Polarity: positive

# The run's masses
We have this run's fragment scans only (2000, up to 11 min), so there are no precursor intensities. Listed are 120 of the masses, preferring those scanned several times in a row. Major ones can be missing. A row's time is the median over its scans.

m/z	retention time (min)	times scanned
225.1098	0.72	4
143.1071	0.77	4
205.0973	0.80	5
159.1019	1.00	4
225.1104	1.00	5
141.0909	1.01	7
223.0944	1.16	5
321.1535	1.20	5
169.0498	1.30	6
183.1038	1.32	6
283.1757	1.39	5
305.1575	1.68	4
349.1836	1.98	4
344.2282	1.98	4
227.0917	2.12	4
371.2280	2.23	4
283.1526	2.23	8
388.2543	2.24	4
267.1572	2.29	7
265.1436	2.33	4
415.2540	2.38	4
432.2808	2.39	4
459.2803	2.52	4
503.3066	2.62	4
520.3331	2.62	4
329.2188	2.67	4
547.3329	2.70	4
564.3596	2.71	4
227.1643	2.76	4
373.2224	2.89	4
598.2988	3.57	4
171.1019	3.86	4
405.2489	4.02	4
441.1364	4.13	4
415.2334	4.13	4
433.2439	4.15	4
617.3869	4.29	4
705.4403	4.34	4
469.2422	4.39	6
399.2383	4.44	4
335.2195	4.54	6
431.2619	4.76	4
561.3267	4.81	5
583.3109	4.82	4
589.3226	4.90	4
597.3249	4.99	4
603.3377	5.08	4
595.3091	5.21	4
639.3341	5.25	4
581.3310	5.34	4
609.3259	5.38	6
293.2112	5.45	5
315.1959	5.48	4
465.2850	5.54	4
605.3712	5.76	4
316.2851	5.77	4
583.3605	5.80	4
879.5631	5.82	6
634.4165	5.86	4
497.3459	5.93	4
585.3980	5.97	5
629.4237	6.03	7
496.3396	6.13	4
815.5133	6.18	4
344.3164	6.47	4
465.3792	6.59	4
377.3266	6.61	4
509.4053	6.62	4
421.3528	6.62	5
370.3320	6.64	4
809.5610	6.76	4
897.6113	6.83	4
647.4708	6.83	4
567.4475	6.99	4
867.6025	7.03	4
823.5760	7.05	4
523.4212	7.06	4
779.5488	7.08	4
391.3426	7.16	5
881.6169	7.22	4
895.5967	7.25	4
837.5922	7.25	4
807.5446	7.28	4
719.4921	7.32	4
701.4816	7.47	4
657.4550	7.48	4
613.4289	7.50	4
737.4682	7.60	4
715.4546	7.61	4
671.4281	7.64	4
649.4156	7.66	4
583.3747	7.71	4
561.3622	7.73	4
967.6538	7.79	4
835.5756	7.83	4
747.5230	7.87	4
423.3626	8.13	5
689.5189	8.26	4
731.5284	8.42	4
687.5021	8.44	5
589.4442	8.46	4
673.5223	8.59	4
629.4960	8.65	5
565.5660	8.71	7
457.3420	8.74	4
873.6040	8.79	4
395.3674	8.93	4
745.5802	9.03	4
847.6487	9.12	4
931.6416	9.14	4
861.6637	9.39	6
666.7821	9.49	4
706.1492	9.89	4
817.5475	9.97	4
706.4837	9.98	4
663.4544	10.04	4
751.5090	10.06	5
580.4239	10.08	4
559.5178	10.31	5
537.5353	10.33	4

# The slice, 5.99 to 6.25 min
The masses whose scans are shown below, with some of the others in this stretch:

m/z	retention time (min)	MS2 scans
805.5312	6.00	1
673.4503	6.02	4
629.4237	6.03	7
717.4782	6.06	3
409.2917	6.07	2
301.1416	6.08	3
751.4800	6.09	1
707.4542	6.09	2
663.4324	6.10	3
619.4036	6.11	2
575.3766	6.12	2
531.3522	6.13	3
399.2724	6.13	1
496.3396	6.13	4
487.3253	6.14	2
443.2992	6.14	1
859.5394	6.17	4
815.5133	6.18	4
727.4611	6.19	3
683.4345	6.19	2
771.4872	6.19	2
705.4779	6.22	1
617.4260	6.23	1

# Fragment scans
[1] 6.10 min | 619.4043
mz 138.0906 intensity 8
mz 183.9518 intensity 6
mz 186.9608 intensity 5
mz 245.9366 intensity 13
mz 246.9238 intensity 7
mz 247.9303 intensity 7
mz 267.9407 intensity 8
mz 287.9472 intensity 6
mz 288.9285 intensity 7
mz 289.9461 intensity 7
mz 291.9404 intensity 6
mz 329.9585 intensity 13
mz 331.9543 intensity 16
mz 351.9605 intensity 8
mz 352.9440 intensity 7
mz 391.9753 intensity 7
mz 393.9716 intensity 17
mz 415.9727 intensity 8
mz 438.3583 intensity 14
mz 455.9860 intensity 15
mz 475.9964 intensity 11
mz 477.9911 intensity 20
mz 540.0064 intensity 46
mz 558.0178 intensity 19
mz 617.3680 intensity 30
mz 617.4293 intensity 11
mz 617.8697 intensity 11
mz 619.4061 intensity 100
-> Best ion formula, uncertain: C30H60NaO11+. This scan alone may not settle the call. Much of the strong signal is not assigned to this ion.

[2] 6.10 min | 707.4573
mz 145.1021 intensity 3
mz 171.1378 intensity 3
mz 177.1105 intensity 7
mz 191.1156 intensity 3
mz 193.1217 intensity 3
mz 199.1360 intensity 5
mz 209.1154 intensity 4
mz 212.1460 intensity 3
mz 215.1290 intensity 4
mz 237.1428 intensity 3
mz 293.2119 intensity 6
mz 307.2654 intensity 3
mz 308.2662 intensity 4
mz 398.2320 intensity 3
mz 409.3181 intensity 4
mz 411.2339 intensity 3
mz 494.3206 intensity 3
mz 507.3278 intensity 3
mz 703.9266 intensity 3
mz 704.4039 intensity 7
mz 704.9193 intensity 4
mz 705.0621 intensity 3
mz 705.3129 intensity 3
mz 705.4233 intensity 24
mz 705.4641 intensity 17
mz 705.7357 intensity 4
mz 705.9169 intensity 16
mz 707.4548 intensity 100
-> Best ion formula, uncertain: C34H68NaO13+. This scan alone may not settle the call.

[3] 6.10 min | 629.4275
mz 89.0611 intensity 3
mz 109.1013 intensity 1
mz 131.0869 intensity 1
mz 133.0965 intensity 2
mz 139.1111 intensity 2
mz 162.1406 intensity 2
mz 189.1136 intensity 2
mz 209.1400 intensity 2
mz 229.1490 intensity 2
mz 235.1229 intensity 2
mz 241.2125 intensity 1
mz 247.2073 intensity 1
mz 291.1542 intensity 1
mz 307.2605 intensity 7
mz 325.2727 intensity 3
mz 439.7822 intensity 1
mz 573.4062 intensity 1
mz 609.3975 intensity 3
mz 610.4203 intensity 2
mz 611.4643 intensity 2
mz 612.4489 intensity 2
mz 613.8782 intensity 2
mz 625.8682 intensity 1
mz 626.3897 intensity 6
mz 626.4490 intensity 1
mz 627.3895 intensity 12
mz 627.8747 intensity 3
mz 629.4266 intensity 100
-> Small ions: 133.0965 C5H13N2O2+, 109.1013 C8H13+. Formula: undetermined. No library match.

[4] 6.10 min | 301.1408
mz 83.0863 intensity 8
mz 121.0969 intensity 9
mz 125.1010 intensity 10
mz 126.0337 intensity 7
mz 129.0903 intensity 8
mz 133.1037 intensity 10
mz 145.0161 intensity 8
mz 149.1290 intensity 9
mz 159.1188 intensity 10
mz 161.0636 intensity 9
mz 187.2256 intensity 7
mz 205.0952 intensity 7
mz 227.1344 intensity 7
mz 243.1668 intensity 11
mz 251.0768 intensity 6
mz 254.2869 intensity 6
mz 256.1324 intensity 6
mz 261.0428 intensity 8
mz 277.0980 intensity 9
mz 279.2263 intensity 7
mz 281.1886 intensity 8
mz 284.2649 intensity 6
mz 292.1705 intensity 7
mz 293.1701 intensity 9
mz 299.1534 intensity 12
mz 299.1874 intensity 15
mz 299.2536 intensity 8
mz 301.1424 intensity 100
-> Best ion formula, uncertain: C16H22NaO4+. This scan alone may not settle the call.

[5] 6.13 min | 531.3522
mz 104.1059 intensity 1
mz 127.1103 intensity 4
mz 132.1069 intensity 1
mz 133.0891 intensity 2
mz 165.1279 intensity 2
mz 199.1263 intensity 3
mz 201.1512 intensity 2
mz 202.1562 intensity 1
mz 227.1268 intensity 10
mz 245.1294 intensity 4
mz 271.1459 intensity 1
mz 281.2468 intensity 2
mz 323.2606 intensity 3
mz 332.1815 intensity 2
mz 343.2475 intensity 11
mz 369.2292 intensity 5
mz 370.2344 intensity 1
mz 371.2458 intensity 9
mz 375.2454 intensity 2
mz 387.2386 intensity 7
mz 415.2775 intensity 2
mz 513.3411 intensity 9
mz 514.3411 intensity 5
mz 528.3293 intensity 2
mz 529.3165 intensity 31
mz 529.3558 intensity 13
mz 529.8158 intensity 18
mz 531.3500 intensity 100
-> Neutral losses: H2O to 513.3411. Small ions: 165.1279 C11H17O+. Formula: undetermined. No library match.

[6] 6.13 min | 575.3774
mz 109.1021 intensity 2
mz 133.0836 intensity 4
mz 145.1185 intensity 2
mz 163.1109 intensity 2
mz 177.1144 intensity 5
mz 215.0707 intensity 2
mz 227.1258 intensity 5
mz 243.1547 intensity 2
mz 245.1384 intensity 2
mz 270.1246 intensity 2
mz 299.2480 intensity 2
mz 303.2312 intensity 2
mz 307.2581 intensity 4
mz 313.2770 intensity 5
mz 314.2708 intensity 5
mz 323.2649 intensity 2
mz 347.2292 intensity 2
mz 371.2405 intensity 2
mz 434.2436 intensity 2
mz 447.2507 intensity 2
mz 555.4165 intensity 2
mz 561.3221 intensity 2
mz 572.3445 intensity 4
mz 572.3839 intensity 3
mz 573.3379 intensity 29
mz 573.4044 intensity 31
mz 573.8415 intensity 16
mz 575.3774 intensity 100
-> Best ion formula, uncertain: C28H56NaO10+. This scan alone may not settle the call.

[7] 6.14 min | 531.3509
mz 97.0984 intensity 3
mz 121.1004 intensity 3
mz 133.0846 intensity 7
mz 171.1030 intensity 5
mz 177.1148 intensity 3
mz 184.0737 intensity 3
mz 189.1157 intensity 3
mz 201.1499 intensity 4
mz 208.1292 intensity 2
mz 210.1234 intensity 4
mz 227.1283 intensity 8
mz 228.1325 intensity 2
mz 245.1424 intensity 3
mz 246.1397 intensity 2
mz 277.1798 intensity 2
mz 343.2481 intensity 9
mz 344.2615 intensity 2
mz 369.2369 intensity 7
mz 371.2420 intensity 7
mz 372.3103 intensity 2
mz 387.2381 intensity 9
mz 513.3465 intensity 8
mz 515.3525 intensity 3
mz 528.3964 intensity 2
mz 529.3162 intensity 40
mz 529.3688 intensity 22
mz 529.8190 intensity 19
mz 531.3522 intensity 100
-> Best ion formula, uncertain: C26H52NaO9+. This ion alone may not settle the call.

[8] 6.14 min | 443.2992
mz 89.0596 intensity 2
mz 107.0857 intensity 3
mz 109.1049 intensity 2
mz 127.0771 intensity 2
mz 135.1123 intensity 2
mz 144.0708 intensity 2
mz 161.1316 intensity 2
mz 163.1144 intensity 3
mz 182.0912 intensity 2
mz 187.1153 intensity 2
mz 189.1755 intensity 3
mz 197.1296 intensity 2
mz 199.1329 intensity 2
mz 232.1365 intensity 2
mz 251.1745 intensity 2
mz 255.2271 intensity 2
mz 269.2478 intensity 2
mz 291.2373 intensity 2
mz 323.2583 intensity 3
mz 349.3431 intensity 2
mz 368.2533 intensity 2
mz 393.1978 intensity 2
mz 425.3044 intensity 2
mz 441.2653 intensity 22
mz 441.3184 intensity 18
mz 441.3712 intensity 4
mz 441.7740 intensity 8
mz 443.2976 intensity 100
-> Small ions: 135.1123 C5H15N2O2+, 107.0857 C8H11+, 89.0596 C4H9O2+. Formula: undetermined. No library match.

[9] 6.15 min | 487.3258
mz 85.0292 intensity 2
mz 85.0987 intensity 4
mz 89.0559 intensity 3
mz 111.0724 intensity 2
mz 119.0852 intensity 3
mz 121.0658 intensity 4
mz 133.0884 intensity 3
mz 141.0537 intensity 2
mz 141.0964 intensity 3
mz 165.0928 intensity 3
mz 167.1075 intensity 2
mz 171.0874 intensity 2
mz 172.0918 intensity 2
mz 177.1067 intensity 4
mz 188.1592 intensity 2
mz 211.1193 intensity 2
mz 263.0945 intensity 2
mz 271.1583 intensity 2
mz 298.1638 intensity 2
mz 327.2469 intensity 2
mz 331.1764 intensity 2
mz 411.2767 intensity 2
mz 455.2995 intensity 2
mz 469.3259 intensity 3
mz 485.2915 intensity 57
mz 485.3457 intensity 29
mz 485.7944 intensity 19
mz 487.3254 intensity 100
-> Best ion formula, uncertain: C24H48NaO8+. This ion alone may not settle the call. Much of the strong signal is not assigned to this ion.

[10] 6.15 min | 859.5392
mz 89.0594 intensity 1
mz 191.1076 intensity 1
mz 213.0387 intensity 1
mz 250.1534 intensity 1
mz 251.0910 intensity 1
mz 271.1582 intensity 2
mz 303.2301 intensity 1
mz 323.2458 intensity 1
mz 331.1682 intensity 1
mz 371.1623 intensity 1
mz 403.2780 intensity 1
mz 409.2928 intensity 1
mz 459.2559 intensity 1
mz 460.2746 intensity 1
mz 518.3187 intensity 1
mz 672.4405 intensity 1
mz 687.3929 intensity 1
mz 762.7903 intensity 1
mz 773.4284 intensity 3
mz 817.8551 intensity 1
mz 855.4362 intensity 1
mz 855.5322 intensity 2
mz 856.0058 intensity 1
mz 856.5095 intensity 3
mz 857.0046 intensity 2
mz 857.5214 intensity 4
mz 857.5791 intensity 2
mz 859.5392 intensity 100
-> Best ion formula, uncertain: C43H80NaO15+. This scan alone may not settle the call.

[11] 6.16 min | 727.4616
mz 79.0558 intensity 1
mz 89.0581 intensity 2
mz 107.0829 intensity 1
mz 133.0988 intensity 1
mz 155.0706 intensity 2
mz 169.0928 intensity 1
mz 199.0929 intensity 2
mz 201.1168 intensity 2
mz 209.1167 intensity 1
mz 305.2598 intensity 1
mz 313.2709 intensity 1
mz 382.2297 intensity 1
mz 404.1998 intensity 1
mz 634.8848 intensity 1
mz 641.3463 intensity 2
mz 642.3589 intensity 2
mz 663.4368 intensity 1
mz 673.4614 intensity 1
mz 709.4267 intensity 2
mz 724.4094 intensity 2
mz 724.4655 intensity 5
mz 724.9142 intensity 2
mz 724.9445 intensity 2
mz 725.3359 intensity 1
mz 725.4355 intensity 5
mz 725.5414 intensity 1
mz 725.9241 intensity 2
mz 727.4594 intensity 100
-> Best ion formula, uncertain: C39H67O12+. This scan alone may not settle the call.

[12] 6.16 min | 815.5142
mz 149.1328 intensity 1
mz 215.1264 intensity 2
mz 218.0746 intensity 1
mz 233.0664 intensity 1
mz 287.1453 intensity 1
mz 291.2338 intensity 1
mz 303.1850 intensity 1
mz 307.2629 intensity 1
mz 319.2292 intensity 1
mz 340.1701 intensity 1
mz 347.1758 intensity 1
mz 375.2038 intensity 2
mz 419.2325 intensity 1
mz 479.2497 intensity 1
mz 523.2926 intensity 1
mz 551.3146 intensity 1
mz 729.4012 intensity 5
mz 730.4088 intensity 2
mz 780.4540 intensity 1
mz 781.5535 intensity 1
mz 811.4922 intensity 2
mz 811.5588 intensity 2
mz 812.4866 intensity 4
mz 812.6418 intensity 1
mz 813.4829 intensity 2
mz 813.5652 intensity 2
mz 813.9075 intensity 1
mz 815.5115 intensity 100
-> Small ions: 149.1328 C11H17+. Formula: undetermined. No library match.

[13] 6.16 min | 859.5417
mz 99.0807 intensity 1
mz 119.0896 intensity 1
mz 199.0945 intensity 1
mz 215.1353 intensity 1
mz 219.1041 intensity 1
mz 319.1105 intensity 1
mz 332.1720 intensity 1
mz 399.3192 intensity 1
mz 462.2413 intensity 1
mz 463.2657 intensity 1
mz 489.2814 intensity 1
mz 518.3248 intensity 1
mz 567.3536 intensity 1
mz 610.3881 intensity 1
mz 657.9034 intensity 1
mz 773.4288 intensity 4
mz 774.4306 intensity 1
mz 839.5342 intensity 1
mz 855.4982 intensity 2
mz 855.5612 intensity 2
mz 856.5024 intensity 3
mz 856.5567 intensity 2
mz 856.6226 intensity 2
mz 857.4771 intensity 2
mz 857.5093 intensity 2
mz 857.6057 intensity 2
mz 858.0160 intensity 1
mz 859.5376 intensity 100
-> Best ion formula, uncertain: C43H80NaO15+. This scan alone may not settle the call.

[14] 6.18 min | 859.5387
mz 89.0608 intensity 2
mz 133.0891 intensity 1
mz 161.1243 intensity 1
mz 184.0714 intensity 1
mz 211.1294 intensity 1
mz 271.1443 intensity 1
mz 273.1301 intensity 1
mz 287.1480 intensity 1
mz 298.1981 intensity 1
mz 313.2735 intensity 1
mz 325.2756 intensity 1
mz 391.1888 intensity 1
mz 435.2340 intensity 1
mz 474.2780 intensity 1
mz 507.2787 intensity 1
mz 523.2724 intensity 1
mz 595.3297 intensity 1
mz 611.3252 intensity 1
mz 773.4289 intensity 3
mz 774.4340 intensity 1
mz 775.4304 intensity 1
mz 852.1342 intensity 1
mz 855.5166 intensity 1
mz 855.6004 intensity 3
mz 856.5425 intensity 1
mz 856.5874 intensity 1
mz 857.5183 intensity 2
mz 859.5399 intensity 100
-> Best ion formula, uncertain: C43H80NaO15+. This scan alone may not settle the call.

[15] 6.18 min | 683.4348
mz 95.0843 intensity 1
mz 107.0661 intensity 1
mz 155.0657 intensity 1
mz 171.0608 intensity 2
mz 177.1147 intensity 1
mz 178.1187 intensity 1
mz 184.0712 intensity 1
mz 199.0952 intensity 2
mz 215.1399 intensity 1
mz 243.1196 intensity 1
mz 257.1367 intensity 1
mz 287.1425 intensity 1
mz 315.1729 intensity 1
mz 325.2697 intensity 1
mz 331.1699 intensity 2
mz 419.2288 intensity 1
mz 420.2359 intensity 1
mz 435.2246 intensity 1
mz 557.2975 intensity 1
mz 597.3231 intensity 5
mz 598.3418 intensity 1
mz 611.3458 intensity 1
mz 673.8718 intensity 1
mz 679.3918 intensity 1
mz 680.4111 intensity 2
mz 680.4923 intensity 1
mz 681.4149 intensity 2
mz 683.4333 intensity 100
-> Best ion formula, uncertain: C37H63O11+.

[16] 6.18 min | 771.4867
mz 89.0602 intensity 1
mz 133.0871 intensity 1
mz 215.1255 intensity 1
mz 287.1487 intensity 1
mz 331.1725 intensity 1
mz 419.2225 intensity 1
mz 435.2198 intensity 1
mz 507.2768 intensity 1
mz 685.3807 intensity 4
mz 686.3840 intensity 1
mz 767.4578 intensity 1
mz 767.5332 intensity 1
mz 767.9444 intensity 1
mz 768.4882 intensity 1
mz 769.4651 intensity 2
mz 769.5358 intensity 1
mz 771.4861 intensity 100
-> Best ion formula, uncertain: C41H71O13+. This scan alone may not settle the call.

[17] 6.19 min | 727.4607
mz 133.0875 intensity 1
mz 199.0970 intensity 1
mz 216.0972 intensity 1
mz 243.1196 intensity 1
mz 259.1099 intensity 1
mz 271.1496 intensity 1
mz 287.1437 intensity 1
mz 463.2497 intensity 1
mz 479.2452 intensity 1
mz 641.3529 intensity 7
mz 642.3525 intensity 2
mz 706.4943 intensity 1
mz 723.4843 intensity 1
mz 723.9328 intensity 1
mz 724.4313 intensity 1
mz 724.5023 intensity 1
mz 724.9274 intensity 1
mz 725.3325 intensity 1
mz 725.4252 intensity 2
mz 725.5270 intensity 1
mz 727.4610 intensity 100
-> Best ion formula, uncertain: C39H67O12+. This scan alone may not settle the call.

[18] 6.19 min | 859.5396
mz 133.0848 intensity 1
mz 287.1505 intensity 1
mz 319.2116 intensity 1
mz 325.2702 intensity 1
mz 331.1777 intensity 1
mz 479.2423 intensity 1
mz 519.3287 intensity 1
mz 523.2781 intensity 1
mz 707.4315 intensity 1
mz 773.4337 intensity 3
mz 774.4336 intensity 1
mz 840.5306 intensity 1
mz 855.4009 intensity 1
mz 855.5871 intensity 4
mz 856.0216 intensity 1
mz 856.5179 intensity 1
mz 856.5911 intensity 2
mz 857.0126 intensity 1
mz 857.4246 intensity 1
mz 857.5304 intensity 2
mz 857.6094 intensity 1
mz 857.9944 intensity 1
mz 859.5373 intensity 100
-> Best ion formula, uncertain: C43H80NaO15+. This scan alone may not settle the call.

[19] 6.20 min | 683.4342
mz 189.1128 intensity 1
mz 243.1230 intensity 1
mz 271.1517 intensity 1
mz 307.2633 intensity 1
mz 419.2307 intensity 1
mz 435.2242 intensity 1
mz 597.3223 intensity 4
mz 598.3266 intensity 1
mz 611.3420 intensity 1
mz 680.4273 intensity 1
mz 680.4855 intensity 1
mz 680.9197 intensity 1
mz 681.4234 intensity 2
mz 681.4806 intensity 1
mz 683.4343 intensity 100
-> Best ion formula, uncertain: C37H63O11+. This scan alone may not settle the call.

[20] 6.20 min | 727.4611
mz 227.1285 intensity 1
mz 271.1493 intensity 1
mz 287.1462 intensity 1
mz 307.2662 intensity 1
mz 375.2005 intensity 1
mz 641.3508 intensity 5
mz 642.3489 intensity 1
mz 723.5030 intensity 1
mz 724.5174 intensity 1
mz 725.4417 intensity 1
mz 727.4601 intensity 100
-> C39H67O12+; most likely C39H66O12 as [M+H]+. No structure assigned. This scan alone may not settle the call. (p = 0.71).
Peak formulas, by exact mass:
727.4601 precursor
641.3508 C33H53O12+
375.2005 C18H31O8+
271.1493 C21H19+
227.1285 C12H19O4+
Structure candidates for C39H66O12 [M+H]+, most likely first:
CCC(=O)OC(C(C)C(=O)OC)C(C)C1OC2(CCC(C)(C3CCC(C)(C4OC(C5OC(CO)(OC)C(C)CC5C)CC4C)O3)O2)CC(O)C1C, p=25%
CCC1(C2OC(C3OC(O)(CO)C(C)CC3C)CC2C)CCC(C2(C)CCC3(CC(O)C(C)C(C(C)C(OC)C(C)C(=O)OCC4CO4)O3)O2)O1, p=9%
CCC(=O)OC1CC2(CCC(C)(C3CCC(CC)(C4OC(C5OC(O)(CO)C(C)CC5C)CC4C)O3)O2)OC(C(C)C(OC)C(C)C(=O)O)C1C, p=5%
CCC1(C2OC(C3OC(CO)(OCC4CO4)C(C)CC3C)CC2C)CCC(C2(C)CCC3(CC(O)C(C)C(C(C)C(OC)C(C)C(=O)O)O3)O2)O1, p=3%
other, p=58%

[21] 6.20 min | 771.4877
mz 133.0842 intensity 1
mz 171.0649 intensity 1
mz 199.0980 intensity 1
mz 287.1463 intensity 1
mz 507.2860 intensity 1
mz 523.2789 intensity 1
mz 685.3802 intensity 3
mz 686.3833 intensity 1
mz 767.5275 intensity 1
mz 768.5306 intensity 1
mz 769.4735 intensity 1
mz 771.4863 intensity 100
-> Best ion formula, uncertain: C41H71O13+. This scan alone may not settle the call.

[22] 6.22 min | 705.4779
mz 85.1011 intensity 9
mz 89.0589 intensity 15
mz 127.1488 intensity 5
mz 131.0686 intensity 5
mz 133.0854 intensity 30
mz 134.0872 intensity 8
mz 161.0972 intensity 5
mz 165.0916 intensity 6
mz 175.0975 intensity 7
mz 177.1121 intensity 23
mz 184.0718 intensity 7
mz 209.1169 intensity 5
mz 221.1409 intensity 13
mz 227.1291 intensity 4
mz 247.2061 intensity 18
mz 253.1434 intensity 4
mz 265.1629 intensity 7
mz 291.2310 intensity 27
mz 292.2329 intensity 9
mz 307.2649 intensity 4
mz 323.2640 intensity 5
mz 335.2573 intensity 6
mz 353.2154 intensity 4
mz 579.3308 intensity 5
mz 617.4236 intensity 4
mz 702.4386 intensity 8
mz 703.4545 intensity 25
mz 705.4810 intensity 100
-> [M+H]+ of C37H68O12; best candidate, uncertain: CCCCCCCCCc1ccc(OCCOCCOCCOCCOCCOCCOCCOCCOCCOCCOCCO)cc1. This scan alone may not settle the call. (p = 0.65).
Peak formulas, by exact mass:
705.4810 precursor
617.4236 C33H61O10+
335.2573 C21H35O3+
291.2310 C19H31O2+
253.1434 C14H21O4+
247.2061 C17H27O+
209.1169 C12H17O3+
177.1121 C8H17O4+
175.0975 C8H15O4+
165.0916 C10H13O2+
133.0854 C6H13O3+
127.1488 C9H19+
89.0589 C4H9O2+
85.1011 C6H13+
Structure candidates for C37H68O12 [M+H]+, most likely first:
CCCCCCCCCc1ccc(OCCOCCOCCOCCOCCOCCOCCOCCOCCOCCOCCO)cc1, p=65%
CCCCCC(C)(CC)c1ccc(OCCOCCOCCOCCOCCOCCOCCOCCOCCOCCOCCO)cc1, p=3%
other, p=32%

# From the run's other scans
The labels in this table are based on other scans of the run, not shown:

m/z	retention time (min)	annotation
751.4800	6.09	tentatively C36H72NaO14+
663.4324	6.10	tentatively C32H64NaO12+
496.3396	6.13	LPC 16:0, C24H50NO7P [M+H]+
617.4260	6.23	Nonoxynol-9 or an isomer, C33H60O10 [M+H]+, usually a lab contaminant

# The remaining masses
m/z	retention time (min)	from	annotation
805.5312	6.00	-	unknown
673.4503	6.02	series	likely a PEG-type polymer or detergent, in a series 44.026 Da apart in neutral mass
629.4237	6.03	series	likely a PEG-type polymer or detergent, in a series 44.026 Da apart in neutral mass
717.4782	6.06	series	likely a PEG-type polymer or detergent, in a series 44.026 Da apart in neutral mass
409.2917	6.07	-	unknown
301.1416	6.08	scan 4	tentatively C16H22NaO4+
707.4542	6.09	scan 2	tentatively C34H68NaO13+
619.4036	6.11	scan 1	tentatively C30H60NaO11+ (the spectrum may be mixed), in a PEG-type series, so probably a contaminant
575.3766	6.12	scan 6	tentatively C28H56NaO10+, in a PEG-type series, so probably a contaminant
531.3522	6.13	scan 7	tentatively C26H52NaO9+, in a PEG-type series, so probably a contaminant
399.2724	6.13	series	likely a PEG-type polymer or detergent, in a series 44.026 Da apart in neutral mass
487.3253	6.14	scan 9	tentatively C24H48NaO8+ (the spectrum may be mixed), in a PEG-type series, so probably a contaminant
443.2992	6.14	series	likely a PEG-type polymer or detergent, in a series 44.026 Da apart in neutral mass
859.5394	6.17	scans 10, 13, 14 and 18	tentatively C43H80NaO15+, in a PEG-type series, so probably a contaminant
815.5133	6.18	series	likely a PEG-type polymer or detergent, in a series 44.026 Da apart in neutral mass
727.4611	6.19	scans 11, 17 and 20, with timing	probably C39H66O12 [M+H]+, though it may just be [M+Na]+ of the molecule that gives 705.4779 (C37H68O12), usually a lab contaminant
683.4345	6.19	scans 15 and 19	tentatively C37H63O11+, in a PEG-type series, so probably a contaminant
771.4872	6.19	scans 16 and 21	tentatively C41H71O13+, in a PEG-type series, so probably a contaminant
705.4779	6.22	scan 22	tentatively CCCCCCCCCc1ccc(OCCOCCOCCOCCOCCOCCOCCOCCOCCOCCOCCO)cc1, C37H68O12 [M+H]+, usually a lab contaminant